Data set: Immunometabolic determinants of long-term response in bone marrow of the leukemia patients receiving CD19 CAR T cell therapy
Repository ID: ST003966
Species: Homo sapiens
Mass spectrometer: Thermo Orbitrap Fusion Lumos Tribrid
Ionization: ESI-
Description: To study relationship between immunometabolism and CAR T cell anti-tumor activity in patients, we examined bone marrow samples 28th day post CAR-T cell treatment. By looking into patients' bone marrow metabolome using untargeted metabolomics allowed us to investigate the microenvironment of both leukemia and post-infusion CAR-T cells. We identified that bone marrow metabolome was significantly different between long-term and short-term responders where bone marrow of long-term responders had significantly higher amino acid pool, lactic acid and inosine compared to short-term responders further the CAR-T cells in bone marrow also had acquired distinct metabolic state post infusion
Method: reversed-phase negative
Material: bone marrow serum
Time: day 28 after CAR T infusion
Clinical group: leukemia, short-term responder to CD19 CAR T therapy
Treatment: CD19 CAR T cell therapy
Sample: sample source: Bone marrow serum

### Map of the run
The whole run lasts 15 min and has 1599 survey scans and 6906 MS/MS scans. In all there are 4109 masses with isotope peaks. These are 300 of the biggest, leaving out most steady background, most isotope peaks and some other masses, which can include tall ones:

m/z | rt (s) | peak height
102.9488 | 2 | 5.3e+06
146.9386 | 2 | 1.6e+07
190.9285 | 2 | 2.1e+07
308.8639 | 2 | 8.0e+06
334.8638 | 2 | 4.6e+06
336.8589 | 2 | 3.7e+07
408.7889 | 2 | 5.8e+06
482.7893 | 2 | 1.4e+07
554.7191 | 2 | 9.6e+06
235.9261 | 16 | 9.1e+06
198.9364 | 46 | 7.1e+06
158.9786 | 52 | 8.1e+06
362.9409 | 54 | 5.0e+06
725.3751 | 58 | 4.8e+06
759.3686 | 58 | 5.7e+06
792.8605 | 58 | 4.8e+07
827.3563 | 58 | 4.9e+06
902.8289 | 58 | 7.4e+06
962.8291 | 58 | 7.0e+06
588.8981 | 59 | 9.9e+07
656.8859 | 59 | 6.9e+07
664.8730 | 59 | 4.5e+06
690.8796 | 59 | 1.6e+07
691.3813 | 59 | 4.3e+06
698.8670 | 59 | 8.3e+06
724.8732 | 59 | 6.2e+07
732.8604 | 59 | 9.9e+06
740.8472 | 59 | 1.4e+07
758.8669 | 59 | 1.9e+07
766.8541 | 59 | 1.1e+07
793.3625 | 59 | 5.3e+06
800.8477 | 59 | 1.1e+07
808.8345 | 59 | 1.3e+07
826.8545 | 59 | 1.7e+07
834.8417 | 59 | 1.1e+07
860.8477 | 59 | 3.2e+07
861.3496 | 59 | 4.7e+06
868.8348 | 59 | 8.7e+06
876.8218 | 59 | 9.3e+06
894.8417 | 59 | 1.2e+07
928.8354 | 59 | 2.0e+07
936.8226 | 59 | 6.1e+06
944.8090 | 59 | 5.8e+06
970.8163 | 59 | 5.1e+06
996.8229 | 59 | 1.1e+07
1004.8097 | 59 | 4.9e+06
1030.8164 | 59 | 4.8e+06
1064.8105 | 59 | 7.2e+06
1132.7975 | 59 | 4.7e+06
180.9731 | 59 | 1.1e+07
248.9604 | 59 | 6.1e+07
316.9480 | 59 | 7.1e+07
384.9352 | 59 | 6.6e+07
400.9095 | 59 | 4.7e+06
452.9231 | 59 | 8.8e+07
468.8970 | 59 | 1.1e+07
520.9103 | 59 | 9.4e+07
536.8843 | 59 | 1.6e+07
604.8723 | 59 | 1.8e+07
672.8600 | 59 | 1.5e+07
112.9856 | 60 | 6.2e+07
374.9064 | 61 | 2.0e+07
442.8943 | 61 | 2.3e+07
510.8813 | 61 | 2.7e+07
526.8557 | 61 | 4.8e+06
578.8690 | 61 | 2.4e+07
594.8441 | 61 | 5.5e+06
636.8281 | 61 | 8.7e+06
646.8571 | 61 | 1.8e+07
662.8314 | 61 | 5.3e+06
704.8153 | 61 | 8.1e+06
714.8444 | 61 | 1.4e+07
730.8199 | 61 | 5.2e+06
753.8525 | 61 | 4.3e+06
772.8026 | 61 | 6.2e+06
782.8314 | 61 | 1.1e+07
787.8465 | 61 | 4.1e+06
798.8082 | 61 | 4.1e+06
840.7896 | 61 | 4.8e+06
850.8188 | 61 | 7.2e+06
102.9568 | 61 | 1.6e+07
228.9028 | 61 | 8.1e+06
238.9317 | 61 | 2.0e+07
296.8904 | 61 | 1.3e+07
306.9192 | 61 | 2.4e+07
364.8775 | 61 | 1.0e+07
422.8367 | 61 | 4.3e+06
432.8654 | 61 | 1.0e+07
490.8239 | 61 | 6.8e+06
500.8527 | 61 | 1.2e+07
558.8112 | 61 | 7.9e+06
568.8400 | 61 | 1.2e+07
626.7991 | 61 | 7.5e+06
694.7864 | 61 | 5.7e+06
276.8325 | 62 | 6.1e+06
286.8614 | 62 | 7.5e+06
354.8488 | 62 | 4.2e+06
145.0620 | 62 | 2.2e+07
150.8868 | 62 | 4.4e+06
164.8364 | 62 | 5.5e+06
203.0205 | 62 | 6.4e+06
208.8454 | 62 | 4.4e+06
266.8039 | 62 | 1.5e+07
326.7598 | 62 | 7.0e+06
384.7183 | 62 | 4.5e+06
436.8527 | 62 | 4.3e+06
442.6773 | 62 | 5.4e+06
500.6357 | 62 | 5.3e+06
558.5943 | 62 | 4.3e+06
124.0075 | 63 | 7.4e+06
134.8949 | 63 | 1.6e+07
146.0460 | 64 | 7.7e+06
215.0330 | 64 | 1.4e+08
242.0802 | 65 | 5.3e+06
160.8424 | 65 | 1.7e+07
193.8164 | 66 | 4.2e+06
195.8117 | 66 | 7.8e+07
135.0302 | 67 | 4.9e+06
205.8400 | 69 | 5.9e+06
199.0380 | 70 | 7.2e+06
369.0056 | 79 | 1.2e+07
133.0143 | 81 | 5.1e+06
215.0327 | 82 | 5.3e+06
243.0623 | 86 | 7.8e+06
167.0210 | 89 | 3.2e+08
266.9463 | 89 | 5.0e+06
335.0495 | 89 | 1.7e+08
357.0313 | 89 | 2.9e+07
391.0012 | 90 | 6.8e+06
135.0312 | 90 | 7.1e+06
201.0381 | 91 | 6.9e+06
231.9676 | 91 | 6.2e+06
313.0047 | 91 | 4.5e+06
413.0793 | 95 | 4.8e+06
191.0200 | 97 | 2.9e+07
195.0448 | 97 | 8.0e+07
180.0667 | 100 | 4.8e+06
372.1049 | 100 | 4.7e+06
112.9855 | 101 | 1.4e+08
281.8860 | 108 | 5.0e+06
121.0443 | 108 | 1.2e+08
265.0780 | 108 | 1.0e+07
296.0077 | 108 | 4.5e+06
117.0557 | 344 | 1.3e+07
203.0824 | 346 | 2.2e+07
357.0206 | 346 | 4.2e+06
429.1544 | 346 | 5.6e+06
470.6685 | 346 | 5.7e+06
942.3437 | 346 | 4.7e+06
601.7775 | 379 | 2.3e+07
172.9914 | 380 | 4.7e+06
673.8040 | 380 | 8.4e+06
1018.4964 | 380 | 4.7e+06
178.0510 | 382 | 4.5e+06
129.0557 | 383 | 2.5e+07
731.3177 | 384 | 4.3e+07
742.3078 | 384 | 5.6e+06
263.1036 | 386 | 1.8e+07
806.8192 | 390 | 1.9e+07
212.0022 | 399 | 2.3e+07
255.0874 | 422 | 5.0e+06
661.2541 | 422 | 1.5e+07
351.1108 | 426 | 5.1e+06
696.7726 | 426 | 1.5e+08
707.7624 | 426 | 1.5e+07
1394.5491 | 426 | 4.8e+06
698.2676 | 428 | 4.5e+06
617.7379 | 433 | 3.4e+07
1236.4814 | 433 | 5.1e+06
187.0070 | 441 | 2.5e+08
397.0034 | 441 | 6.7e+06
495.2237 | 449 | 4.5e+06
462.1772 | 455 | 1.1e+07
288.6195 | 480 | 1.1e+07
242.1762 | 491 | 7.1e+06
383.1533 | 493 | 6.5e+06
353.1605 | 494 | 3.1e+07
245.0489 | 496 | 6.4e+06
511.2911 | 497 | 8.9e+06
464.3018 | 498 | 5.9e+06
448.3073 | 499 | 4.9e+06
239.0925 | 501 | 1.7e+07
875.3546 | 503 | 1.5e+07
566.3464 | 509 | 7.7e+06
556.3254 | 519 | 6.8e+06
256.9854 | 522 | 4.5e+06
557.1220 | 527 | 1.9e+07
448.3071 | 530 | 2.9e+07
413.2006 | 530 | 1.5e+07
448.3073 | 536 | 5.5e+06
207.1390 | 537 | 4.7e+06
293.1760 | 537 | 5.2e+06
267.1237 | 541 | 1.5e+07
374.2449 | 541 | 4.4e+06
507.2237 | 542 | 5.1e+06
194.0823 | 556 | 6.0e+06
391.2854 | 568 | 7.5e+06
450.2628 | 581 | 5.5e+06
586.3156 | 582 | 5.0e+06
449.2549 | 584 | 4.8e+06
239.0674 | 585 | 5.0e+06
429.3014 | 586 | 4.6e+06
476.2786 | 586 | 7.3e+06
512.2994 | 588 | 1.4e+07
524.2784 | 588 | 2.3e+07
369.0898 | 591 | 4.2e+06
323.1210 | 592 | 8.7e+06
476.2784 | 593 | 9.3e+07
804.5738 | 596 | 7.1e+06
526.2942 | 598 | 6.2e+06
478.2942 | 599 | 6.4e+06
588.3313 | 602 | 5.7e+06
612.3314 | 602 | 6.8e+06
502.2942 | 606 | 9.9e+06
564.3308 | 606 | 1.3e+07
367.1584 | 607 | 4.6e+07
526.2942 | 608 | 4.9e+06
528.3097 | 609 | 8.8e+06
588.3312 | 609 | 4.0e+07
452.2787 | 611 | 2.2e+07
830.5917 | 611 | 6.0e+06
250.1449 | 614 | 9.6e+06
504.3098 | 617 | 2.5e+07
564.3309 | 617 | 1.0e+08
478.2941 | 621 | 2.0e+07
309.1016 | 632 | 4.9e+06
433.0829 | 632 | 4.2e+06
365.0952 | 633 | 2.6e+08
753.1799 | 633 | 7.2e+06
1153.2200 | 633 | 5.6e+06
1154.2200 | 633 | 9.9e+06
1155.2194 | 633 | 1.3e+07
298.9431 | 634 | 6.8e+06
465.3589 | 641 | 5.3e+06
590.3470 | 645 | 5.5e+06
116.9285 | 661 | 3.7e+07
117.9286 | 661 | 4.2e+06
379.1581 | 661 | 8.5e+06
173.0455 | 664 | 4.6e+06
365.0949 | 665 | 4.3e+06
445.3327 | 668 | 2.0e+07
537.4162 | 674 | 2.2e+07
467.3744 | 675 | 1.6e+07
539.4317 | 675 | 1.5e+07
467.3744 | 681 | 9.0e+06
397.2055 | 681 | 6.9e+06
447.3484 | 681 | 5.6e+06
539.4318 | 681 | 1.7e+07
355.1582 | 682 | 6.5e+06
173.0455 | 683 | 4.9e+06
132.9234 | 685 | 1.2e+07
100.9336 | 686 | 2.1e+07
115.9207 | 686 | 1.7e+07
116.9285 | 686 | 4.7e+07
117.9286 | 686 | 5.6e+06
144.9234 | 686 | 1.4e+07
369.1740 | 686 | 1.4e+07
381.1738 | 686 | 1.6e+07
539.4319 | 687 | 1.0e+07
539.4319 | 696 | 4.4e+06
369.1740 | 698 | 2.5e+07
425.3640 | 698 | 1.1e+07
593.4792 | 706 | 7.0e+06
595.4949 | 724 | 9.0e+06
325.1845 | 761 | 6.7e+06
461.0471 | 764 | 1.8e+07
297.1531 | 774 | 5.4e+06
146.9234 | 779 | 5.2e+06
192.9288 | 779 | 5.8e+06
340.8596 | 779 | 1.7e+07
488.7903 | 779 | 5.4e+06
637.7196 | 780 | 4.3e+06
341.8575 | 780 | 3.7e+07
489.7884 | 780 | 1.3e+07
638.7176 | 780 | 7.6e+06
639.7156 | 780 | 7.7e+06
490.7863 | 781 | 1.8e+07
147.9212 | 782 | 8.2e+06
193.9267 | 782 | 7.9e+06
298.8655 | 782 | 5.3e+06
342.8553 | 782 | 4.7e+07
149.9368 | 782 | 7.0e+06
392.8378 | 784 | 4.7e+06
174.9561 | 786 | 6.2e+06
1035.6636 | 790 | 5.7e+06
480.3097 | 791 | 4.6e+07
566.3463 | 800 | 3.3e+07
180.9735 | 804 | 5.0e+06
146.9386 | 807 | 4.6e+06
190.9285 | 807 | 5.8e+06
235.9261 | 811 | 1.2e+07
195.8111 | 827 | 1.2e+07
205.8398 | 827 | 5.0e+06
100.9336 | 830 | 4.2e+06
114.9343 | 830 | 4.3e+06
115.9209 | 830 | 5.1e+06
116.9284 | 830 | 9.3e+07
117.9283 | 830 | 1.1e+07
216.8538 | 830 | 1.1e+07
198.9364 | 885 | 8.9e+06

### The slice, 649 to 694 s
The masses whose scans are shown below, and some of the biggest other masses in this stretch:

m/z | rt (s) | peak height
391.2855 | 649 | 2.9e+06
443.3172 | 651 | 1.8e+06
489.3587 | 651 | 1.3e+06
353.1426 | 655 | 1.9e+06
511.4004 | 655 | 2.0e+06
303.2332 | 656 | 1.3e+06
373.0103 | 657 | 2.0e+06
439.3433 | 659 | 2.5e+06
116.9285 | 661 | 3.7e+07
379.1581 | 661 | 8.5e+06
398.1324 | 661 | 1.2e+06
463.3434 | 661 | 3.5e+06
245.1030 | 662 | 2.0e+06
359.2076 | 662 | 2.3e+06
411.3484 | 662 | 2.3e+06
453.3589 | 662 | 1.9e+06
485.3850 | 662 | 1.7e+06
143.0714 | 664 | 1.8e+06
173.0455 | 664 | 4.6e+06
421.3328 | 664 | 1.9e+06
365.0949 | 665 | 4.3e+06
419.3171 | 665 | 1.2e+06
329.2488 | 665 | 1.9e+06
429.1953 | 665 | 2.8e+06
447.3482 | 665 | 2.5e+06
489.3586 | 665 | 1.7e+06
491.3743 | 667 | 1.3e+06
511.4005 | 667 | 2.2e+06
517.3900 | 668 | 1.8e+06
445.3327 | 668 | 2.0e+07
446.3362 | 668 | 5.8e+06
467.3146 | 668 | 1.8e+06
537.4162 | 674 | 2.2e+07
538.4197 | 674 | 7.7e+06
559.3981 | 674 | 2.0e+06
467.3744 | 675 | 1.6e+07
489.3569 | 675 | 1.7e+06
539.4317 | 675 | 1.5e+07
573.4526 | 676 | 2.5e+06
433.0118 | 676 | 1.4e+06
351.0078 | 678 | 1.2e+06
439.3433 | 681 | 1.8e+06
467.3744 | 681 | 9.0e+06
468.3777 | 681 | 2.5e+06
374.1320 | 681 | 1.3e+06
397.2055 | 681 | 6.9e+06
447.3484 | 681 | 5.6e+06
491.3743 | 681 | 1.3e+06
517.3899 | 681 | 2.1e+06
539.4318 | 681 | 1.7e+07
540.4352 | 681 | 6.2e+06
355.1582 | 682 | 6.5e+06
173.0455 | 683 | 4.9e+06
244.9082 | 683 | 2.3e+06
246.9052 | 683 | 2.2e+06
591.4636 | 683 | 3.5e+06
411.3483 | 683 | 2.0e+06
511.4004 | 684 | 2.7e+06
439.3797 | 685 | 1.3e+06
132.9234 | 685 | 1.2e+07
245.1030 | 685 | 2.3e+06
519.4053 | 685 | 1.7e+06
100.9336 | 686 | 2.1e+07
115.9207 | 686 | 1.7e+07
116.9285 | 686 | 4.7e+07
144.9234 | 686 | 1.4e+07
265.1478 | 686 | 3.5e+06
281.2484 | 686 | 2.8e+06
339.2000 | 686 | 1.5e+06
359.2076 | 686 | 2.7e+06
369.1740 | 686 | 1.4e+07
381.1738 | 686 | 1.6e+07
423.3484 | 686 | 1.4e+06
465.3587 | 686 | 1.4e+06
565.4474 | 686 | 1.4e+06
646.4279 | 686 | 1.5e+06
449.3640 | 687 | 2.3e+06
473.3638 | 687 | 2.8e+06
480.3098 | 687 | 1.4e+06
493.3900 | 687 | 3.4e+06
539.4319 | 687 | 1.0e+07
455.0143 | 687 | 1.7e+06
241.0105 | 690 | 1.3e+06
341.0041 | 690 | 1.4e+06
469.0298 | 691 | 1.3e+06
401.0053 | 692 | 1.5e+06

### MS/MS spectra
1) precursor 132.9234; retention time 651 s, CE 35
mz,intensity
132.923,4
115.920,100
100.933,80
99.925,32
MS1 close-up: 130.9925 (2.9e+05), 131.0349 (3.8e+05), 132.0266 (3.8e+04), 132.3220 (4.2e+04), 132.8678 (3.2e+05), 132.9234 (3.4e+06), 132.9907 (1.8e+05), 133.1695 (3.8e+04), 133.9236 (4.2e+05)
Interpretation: Reads as inorganic or metal-containing ion. (p = 0.80)

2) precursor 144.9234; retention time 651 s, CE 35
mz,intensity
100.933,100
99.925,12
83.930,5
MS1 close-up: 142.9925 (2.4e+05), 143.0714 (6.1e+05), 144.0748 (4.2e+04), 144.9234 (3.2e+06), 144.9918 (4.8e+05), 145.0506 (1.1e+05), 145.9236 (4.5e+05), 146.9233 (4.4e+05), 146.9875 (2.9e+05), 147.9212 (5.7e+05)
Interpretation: Reads as inorganic or metal-containing ion. (p = 0.80)

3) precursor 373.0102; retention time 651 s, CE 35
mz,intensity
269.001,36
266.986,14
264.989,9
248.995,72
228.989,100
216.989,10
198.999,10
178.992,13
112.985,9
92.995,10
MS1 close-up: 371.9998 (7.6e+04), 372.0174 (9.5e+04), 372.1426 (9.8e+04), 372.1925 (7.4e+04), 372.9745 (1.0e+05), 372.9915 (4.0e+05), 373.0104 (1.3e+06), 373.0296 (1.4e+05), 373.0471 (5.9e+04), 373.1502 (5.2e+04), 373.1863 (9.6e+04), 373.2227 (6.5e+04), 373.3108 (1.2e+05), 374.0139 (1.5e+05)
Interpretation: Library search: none. Tentative formulas, best first: C16H9ClF3O5-, score 0.19.

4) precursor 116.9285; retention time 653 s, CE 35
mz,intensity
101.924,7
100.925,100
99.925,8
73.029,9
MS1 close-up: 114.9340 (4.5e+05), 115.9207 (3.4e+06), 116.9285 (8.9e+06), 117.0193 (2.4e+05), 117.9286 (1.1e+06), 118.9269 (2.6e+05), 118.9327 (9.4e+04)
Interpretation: Reads as inorganic or metal-containing ion. (p = 0.80)

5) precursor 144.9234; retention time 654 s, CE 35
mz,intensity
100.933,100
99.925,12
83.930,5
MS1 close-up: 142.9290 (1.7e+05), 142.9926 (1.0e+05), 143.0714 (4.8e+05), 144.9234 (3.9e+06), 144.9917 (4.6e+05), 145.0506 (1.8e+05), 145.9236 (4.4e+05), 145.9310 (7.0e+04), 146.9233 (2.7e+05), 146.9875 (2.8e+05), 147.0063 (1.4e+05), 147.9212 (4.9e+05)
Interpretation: Reads as inorganic or metal-containing ion. (p = 0.80)

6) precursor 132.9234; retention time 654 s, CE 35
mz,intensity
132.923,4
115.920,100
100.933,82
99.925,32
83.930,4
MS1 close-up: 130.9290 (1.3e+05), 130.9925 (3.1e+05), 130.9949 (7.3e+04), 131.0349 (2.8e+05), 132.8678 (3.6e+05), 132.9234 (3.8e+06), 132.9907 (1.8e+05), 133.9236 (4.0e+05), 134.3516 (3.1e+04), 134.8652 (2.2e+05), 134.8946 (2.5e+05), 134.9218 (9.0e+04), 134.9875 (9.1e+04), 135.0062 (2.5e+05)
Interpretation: Reads as inorganic or metal-containing ion. (p = 0.80)

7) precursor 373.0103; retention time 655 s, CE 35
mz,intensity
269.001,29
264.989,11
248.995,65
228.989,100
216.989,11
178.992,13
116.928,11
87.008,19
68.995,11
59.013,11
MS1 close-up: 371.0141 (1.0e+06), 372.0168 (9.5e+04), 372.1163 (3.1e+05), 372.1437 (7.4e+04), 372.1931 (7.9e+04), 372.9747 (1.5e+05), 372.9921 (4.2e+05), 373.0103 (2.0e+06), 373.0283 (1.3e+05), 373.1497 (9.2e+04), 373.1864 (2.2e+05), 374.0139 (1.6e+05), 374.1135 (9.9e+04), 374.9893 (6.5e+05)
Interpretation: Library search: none. Formula: undetermined.

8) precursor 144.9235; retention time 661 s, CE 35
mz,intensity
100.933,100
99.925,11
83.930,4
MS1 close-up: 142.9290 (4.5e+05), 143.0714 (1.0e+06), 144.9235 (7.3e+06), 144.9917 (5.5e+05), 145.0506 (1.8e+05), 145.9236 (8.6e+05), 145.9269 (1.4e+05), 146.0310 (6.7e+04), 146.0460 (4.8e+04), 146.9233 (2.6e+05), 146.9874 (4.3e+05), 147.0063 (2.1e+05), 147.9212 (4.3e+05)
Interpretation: Reads as inorganic or metal-containing ion. (p = 0.80)

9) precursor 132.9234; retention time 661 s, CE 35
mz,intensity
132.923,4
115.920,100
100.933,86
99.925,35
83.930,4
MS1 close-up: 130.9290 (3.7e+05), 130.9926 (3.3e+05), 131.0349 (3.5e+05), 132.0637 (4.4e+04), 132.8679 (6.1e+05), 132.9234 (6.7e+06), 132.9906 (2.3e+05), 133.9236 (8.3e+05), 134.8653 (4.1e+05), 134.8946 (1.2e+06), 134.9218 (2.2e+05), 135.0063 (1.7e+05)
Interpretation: Reads as inorganic or metal-containing ion. (p = 0.80)

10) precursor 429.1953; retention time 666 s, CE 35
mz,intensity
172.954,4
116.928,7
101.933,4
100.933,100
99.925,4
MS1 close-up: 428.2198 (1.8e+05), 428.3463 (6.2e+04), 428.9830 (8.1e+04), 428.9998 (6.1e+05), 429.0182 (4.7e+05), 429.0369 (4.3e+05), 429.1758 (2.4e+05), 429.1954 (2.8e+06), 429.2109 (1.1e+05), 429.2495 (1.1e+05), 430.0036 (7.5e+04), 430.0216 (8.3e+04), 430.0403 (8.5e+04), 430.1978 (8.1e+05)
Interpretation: Best ion formula, uncertain: C21H33O7S-. This ion alone may not settle the call. Some main peaks are unassigned, so the spectrum may be mixed.

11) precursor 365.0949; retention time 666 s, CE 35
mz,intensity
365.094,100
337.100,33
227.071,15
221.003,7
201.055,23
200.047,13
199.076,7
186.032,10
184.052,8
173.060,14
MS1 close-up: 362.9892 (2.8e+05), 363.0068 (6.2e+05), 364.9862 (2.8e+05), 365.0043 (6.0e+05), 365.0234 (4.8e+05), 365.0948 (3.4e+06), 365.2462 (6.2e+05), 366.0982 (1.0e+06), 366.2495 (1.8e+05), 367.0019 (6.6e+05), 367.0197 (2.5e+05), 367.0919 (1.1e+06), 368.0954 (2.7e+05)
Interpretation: The ion is C22H18ClO3-. (p = 1.00). Likely class: Naphthalenes.
Annotated peaks:
173.060 = C11H9O2-
184.052 = C12H8O2-•
186.032 = C11H6O3-•
199.076 = C13H11O2-
200.047 = C12H8O3-•
201.055 = C12H9O3-
227.071 = C14H11O3-
365.094 = C22H18ClO3- precursor

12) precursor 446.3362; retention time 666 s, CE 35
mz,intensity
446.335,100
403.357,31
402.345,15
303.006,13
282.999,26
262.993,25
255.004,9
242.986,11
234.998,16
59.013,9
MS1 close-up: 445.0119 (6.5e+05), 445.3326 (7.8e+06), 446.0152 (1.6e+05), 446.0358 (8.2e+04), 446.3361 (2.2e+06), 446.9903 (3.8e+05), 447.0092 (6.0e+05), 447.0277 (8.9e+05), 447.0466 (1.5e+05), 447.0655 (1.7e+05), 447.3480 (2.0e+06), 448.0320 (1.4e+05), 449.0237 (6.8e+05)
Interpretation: Best ion formula, uncertain: C28H45O4-. What was isolated is the M+1 isotope of that ion. The spectrum may be mixed.

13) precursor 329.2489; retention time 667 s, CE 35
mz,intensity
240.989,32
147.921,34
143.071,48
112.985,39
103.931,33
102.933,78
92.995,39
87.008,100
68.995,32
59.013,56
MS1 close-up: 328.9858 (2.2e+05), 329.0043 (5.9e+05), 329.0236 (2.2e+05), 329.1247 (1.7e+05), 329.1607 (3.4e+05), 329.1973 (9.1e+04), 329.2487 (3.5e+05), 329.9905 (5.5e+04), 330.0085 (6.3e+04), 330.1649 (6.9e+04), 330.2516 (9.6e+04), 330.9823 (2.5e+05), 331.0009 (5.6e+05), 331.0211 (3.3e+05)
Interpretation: Best ion formula, uncertain: C22H33O2-. Some main peaks are unassigned, so the spectrum may be mixed. The spectrum may be mixed.

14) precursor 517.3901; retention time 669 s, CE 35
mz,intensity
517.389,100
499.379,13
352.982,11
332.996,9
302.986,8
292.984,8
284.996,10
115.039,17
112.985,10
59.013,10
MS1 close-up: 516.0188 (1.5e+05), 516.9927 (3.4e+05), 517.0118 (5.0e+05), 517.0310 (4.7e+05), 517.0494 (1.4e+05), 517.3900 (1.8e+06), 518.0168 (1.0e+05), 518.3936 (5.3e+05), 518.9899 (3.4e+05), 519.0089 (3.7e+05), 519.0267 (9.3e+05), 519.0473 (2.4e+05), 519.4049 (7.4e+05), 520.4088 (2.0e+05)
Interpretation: Best ion formula, uncertain: C32H53O5-.

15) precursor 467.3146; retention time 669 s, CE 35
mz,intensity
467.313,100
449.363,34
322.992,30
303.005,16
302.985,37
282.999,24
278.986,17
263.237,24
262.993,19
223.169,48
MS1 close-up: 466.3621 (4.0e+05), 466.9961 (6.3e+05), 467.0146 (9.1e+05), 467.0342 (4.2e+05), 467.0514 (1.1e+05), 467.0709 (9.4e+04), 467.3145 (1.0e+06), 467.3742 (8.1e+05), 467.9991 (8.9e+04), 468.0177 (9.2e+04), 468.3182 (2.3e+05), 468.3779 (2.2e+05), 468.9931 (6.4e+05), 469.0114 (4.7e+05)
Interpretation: Best ion formula, uncertain: C28H44NaO4-. This ion alone may not settle the call. The spectrum may be mixed.

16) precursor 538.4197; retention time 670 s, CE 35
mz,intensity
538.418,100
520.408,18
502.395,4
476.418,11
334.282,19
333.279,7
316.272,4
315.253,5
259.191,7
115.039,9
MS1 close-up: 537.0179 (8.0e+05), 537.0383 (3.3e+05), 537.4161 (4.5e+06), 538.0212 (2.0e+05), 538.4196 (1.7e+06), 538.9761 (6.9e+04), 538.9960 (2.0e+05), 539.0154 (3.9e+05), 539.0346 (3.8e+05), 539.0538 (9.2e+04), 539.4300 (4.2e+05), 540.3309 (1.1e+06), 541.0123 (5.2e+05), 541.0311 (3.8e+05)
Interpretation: The ion is C32H57O6-. What was isolated is the M+1 isotope of that ion.

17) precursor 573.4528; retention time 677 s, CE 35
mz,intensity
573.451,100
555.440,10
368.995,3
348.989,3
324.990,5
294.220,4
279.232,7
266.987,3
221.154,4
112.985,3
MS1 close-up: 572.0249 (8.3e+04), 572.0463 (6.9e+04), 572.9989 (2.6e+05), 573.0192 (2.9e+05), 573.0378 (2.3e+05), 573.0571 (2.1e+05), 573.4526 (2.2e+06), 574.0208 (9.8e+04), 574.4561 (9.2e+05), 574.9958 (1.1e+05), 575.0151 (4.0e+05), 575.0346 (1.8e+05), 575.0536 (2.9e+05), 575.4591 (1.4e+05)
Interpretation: Best ion formula, uncertain: C36H61O5-.

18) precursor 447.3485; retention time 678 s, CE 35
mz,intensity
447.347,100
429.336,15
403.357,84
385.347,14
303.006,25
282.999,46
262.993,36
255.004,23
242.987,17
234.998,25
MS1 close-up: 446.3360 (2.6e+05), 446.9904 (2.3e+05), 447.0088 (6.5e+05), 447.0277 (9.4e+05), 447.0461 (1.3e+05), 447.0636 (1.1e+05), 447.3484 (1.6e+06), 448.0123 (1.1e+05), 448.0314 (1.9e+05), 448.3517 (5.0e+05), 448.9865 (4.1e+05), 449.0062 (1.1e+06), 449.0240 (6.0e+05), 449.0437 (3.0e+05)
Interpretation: The ion is C28H47O4-. Some main peaks are unassigned, so the spectrum may be mixed. The spectrum may be mixed.

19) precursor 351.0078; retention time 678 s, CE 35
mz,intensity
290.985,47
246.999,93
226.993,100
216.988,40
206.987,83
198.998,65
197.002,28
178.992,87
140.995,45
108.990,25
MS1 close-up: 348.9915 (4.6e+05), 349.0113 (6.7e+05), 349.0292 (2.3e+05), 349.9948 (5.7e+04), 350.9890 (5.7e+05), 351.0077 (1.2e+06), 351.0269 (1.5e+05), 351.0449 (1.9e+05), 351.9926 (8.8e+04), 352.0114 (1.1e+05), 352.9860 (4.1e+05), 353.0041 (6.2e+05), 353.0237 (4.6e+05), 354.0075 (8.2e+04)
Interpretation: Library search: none. Formula: undetermined. Precursor loses C2H4O2 to 290.985.

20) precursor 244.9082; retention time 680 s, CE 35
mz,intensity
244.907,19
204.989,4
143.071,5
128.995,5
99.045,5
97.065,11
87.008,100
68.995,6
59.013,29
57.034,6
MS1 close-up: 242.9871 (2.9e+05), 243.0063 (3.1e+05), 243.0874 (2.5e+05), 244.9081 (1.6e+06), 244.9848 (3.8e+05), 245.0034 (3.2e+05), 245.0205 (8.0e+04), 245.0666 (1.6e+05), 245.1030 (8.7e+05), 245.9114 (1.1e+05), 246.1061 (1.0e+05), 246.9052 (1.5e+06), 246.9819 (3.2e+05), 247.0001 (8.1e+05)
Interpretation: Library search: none. Formula: undetermined. The spectrum may be mixed.

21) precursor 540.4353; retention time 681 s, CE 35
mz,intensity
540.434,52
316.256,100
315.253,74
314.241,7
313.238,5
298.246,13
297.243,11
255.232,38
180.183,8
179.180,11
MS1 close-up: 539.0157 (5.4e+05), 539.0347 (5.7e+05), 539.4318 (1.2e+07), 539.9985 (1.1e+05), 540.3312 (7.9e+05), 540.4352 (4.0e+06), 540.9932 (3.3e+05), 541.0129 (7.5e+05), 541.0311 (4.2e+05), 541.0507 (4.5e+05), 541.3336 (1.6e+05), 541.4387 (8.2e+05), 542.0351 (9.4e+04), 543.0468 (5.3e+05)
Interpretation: Likely formula C32H60O6 ([M-H]-, ion C32H59O6-). What was isolated is the M+1 isotope of that ion. (p = 0.87)

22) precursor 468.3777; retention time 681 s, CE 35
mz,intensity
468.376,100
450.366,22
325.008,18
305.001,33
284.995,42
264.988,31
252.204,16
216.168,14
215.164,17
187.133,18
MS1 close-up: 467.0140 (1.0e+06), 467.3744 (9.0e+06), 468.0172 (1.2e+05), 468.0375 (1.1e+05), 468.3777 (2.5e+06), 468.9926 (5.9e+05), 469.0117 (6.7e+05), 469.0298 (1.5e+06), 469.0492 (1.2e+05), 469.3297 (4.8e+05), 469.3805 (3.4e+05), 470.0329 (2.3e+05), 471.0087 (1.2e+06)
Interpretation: The ion is C28H51O5-. What was isolated is the M+1 isotope of that ion. The spectrum may be mixed.

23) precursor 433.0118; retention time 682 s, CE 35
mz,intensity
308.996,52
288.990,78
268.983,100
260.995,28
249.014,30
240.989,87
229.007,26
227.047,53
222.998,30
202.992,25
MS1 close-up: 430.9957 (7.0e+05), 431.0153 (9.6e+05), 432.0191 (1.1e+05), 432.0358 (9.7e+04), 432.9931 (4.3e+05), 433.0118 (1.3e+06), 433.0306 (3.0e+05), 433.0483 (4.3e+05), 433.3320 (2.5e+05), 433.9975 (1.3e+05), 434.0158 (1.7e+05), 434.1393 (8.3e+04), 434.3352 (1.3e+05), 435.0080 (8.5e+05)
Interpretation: Reads as metal adduct ion. (p = 0.56) The spectrum may be mixed.

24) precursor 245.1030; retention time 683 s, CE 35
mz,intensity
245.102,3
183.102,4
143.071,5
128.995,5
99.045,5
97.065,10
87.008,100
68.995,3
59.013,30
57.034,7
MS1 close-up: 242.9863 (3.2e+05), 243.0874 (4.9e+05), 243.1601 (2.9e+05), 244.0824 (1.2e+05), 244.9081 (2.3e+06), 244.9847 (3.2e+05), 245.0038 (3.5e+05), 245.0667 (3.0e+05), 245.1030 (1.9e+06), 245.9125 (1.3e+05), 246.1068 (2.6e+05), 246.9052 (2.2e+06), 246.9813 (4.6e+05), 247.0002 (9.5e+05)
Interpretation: Likely formula C11H18O6 ([M-H]-, ion C11H17O6-). (p = 0.83) The spectrum may be mixed.
Annotated peaks:
57.034 = C3H5O-
59.013 = C2H3O2-
87.008 = C3H3O3-
97.065 = C6H9O-
99.045 = C5H7O2-
143.071 = C7H11O3-
245.102 = C11H17O6- precursor

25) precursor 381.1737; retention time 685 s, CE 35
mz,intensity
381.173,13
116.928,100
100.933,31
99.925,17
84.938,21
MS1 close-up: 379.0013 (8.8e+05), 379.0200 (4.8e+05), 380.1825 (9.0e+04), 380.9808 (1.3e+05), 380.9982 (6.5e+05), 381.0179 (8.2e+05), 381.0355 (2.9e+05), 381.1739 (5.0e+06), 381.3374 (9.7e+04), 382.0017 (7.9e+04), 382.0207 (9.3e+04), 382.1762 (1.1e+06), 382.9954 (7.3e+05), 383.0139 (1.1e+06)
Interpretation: Probably not a sample metabolite as such: chromium adduct ion, CrC18H33O5-. (p = 0.50)

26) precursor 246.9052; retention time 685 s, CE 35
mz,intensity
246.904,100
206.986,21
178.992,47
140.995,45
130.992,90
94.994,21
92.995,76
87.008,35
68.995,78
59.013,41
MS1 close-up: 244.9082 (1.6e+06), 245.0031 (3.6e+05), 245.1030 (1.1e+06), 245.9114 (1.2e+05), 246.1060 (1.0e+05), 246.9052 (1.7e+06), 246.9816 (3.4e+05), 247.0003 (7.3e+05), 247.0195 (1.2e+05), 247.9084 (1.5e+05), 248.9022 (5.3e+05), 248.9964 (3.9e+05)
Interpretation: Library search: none. Formula: undetermined.

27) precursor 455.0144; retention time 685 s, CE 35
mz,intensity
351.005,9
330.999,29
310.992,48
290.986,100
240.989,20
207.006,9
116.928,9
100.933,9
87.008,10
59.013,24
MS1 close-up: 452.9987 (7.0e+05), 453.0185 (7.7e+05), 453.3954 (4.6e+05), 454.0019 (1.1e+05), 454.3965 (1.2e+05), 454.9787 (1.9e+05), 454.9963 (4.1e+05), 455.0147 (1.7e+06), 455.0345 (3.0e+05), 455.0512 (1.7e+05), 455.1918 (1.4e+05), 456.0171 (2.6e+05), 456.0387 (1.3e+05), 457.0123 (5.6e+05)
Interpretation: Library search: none. Formula: undetermined.

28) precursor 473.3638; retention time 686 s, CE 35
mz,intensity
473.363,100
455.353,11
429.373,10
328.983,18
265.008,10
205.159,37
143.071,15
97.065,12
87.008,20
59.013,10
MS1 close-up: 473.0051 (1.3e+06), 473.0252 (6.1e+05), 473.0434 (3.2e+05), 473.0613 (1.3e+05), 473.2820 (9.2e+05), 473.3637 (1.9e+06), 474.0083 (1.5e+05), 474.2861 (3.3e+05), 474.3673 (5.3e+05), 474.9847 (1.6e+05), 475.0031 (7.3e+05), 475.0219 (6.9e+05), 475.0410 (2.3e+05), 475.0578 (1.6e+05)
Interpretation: Best ion formula, uncertain: C30H49O4-. The spectrum may be mixed.

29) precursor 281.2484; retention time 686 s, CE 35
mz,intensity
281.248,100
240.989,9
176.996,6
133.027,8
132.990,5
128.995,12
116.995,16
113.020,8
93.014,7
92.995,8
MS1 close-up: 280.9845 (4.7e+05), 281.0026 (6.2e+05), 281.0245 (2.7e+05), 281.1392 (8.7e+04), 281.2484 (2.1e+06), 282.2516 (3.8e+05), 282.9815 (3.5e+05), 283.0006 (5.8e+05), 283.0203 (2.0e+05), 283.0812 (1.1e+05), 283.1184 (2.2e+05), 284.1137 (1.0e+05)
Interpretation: Best ion formula, uncertain: C18H33O2-. A better scan would help confirm this.

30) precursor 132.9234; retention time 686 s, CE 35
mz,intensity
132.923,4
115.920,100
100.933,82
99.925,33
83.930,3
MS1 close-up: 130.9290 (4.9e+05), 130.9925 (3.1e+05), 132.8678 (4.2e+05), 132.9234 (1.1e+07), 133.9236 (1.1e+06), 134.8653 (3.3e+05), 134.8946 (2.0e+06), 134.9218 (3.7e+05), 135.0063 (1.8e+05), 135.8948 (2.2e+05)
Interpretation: Reads as inorganic or metal-containing ion. (p = 0.80)

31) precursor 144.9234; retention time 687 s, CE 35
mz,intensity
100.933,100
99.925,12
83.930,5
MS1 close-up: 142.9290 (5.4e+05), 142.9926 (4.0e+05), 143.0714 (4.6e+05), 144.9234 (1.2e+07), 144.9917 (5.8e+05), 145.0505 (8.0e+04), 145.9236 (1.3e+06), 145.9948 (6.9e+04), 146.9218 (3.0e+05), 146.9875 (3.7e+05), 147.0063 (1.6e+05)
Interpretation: Reads as inorganic or metal-containing ion. (p = 0.80)

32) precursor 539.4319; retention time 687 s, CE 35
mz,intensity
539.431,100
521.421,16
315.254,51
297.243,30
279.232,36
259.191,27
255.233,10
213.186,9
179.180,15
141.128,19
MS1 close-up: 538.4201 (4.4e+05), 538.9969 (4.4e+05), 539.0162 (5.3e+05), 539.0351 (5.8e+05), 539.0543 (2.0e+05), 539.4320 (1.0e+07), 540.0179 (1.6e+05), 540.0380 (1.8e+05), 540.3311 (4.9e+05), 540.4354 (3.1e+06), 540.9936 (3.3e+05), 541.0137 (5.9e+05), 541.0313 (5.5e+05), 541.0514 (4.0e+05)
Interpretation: Likely formula C32H60O6 ([M-H]-, ion C32H59O6-). (p = 0.99).
Annotated peaks:
141.128 = C9H17O-
179.180 = C13H23-
213.186 = C13H25O2-
259.191 = C14H27O4-
279.232 = C18H31O2-
539.431 = C32H59O6- precursor

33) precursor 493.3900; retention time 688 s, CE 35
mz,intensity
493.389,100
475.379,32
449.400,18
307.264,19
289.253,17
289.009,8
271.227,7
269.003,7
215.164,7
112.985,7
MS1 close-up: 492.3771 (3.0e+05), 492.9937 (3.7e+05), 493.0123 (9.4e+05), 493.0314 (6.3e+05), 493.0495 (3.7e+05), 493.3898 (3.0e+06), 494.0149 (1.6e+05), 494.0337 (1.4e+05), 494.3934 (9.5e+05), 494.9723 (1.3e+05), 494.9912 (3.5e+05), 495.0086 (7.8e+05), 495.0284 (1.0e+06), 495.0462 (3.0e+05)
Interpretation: Likely formula C30H54O5 ([M-H]-, ion C30H53O5-).

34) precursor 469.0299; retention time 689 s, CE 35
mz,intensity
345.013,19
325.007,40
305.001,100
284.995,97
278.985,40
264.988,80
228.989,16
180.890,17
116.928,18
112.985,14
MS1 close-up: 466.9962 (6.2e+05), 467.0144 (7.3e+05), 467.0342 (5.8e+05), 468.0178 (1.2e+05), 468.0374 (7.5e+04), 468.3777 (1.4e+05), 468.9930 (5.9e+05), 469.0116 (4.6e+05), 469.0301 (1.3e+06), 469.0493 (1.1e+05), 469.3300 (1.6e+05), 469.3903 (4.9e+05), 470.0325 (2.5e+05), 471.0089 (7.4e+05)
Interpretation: Reads as metal adduct ion. (p = 0.62) The spectrum may be mixed.

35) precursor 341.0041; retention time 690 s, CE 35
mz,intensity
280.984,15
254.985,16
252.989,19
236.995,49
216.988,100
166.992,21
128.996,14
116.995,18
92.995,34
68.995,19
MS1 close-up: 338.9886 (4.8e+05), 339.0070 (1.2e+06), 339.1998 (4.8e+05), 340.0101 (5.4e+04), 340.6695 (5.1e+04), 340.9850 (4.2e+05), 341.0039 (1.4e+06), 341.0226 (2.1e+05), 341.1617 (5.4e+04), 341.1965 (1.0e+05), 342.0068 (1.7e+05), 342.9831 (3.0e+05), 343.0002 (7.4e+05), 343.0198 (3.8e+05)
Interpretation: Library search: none. Formula: undetermined.

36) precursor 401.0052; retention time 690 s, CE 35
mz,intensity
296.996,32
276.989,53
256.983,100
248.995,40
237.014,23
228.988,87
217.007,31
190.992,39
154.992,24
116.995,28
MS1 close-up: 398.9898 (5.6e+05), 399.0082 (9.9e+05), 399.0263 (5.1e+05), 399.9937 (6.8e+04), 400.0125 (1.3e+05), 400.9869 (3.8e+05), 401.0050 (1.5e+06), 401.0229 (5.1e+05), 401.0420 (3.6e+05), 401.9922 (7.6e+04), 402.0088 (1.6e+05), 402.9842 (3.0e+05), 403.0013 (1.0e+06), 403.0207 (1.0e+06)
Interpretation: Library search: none. Formula: undetermined.

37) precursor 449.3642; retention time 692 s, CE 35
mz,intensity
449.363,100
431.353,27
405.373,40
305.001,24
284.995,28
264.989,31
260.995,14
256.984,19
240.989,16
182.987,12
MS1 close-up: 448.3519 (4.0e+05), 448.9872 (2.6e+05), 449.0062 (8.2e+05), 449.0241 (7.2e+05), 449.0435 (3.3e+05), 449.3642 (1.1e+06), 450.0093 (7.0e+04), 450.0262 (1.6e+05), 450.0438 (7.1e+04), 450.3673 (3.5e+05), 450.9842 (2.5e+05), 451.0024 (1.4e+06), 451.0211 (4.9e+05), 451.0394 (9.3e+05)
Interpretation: Tentatively the lipid FA 28:3;O2 (C28H50O4, [M-H]-). Some main peaks are unassigned, so the spectrum may be mixed. The spectrum may be mixed.

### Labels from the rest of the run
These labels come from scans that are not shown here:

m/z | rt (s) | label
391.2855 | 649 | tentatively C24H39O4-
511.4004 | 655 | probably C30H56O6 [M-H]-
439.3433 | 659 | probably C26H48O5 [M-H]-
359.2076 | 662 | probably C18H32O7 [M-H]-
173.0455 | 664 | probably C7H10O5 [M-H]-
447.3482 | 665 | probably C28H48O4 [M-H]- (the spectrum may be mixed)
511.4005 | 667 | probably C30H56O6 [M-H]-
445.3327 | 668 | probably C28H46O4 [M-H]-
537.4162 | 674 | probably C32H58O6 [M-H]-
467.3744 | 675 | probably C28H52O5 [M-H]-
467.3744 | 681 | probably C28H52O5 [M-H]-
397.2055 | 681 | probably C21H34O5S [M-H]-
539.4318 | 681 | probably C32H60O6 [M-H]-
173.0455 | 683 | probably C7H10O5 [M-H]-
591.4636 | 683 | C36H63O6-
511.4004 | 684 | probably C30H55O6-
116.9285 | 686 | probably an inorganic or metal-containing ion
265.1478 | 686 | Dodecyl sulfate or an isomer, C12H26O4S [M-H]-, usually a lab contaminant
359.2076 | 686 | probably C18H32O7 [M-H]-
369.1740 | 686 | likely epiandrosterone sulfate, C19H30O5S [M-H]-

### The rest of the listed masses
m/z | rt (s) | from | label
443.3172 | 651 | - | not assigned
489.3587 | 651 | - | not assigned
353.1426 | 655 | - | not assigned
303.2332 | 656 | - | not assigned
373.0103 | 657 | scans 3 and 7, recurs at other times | not assigned (perhaps background, or a peak's tail)
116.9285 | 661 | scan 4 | probably an inorganic or metal-containing ion
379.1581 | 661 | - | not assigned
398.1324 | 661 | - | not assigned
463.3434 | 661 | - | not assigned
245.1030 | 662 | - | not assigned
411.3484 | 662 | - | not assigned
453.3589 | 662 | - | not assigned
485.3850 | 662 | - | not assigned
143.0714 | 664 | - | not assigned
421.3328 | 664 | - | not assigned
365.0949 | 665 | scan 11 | C22H18ClO3-
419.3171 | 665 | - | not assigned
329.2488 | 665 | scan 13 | tentatively C22H33O2- (the spectrum may be mixed)
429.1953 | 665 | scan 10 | tentatively C21H33O7S- (the spectrum may be mixed)
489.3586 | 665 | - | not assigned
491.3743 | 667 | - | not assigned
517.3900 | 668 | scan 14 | tentatively C32H53O5-
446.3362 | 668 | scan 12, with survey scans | probably an isotope peak of 445.3327
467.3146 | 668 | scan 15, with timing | probably [M+Na-2H]- of the molecule that gives 445.3327 (C28H46O4)
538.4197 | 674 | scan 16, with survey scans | probably an isotope peak of 537.4162
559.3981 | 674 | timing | probably [M+Na-2H]- of the molecule that gives 537.4162 (C32H58O6)
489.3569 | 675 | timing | probably [M+Na-2H]- of the molecule that gives 467.3744 (C28H52O5)
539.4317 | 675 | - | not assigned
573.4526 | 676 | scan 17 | tentatively C36H61O5-
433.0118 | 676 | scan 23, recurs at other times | probably a metal adduct ion (perhaps background, or a peak's tail)
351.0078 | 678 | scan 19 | not assigned
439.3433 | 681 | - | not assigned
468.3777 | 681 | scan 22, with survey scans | probably an isotope peak of 467.3744
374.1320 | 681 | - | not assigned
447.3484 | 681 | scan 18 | probably C28H47O4- (the spectrum may be mixed)
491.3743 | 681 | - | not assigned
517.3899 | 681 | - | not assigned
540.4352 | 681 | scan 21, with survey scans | probably an isotope peak of 539.4318
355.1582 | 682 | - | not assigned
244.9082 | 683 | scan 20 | not assigned
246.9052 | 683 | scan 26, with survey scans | probably an isotope peak of 244.9082
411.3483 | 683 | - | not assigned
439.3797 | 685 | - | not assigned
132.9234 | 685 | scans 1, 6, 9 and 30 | probably an inorganic or metal-containing ion
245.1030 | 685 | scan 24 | probably C11H18O6 [M-H]- (the spectrum may be mixed)
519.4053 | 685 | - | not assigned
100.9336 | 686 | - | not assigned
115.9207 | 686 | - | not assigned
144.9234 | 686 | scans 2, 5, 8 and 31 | probably an inorganic or metal-containing ion
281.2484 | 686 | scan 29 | tentatively C18H33O2-
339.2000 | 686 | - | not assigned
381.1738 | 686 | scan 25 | probably a chromium adduct ion
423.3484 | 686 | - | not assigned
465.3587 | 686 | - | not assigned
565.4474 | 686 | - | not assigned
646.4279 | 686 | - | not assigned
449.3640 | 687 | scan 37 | tentatively FA 28:3;O2, C28H50O4 [M-H]- (the spectrum may be mixed)
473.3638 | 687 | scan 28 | tentatively C30H49O4- (the spectrum may be mixed)
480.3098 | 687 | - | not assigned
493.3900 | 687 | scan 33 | probably C30H54O5 [M-H]-
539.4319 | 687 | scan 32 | probably C32H60O6 [M-H]-
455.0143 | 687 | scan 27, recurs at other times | not assigned (perhaps background, or a peak's tail)
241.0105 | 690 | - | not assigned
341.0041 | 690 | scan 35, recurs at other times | not assigned (perhaps background, or a peak's tail)
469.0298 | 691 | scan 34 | probably a metal adduct ion
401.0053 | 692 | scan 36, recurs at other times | not assigned (perhaps background, or a peak's tail)

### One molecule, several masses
- At 668 s, 2 masses probably come from one molecule, C28H46O4: 445.3327 [M-H]- and 467.3146 [M+Na-2H]-.
- At 674 s, 2 masses probably come from one molecule, C32H58O6: 537.4162 [M-H]- and 559.3981 [M+Na-2H]-.
- At 675 s, 2 masses probably come from one molecule, C28H52O5: 467.3744 [M-H]- and 489.3569 [M+Na-2H]-.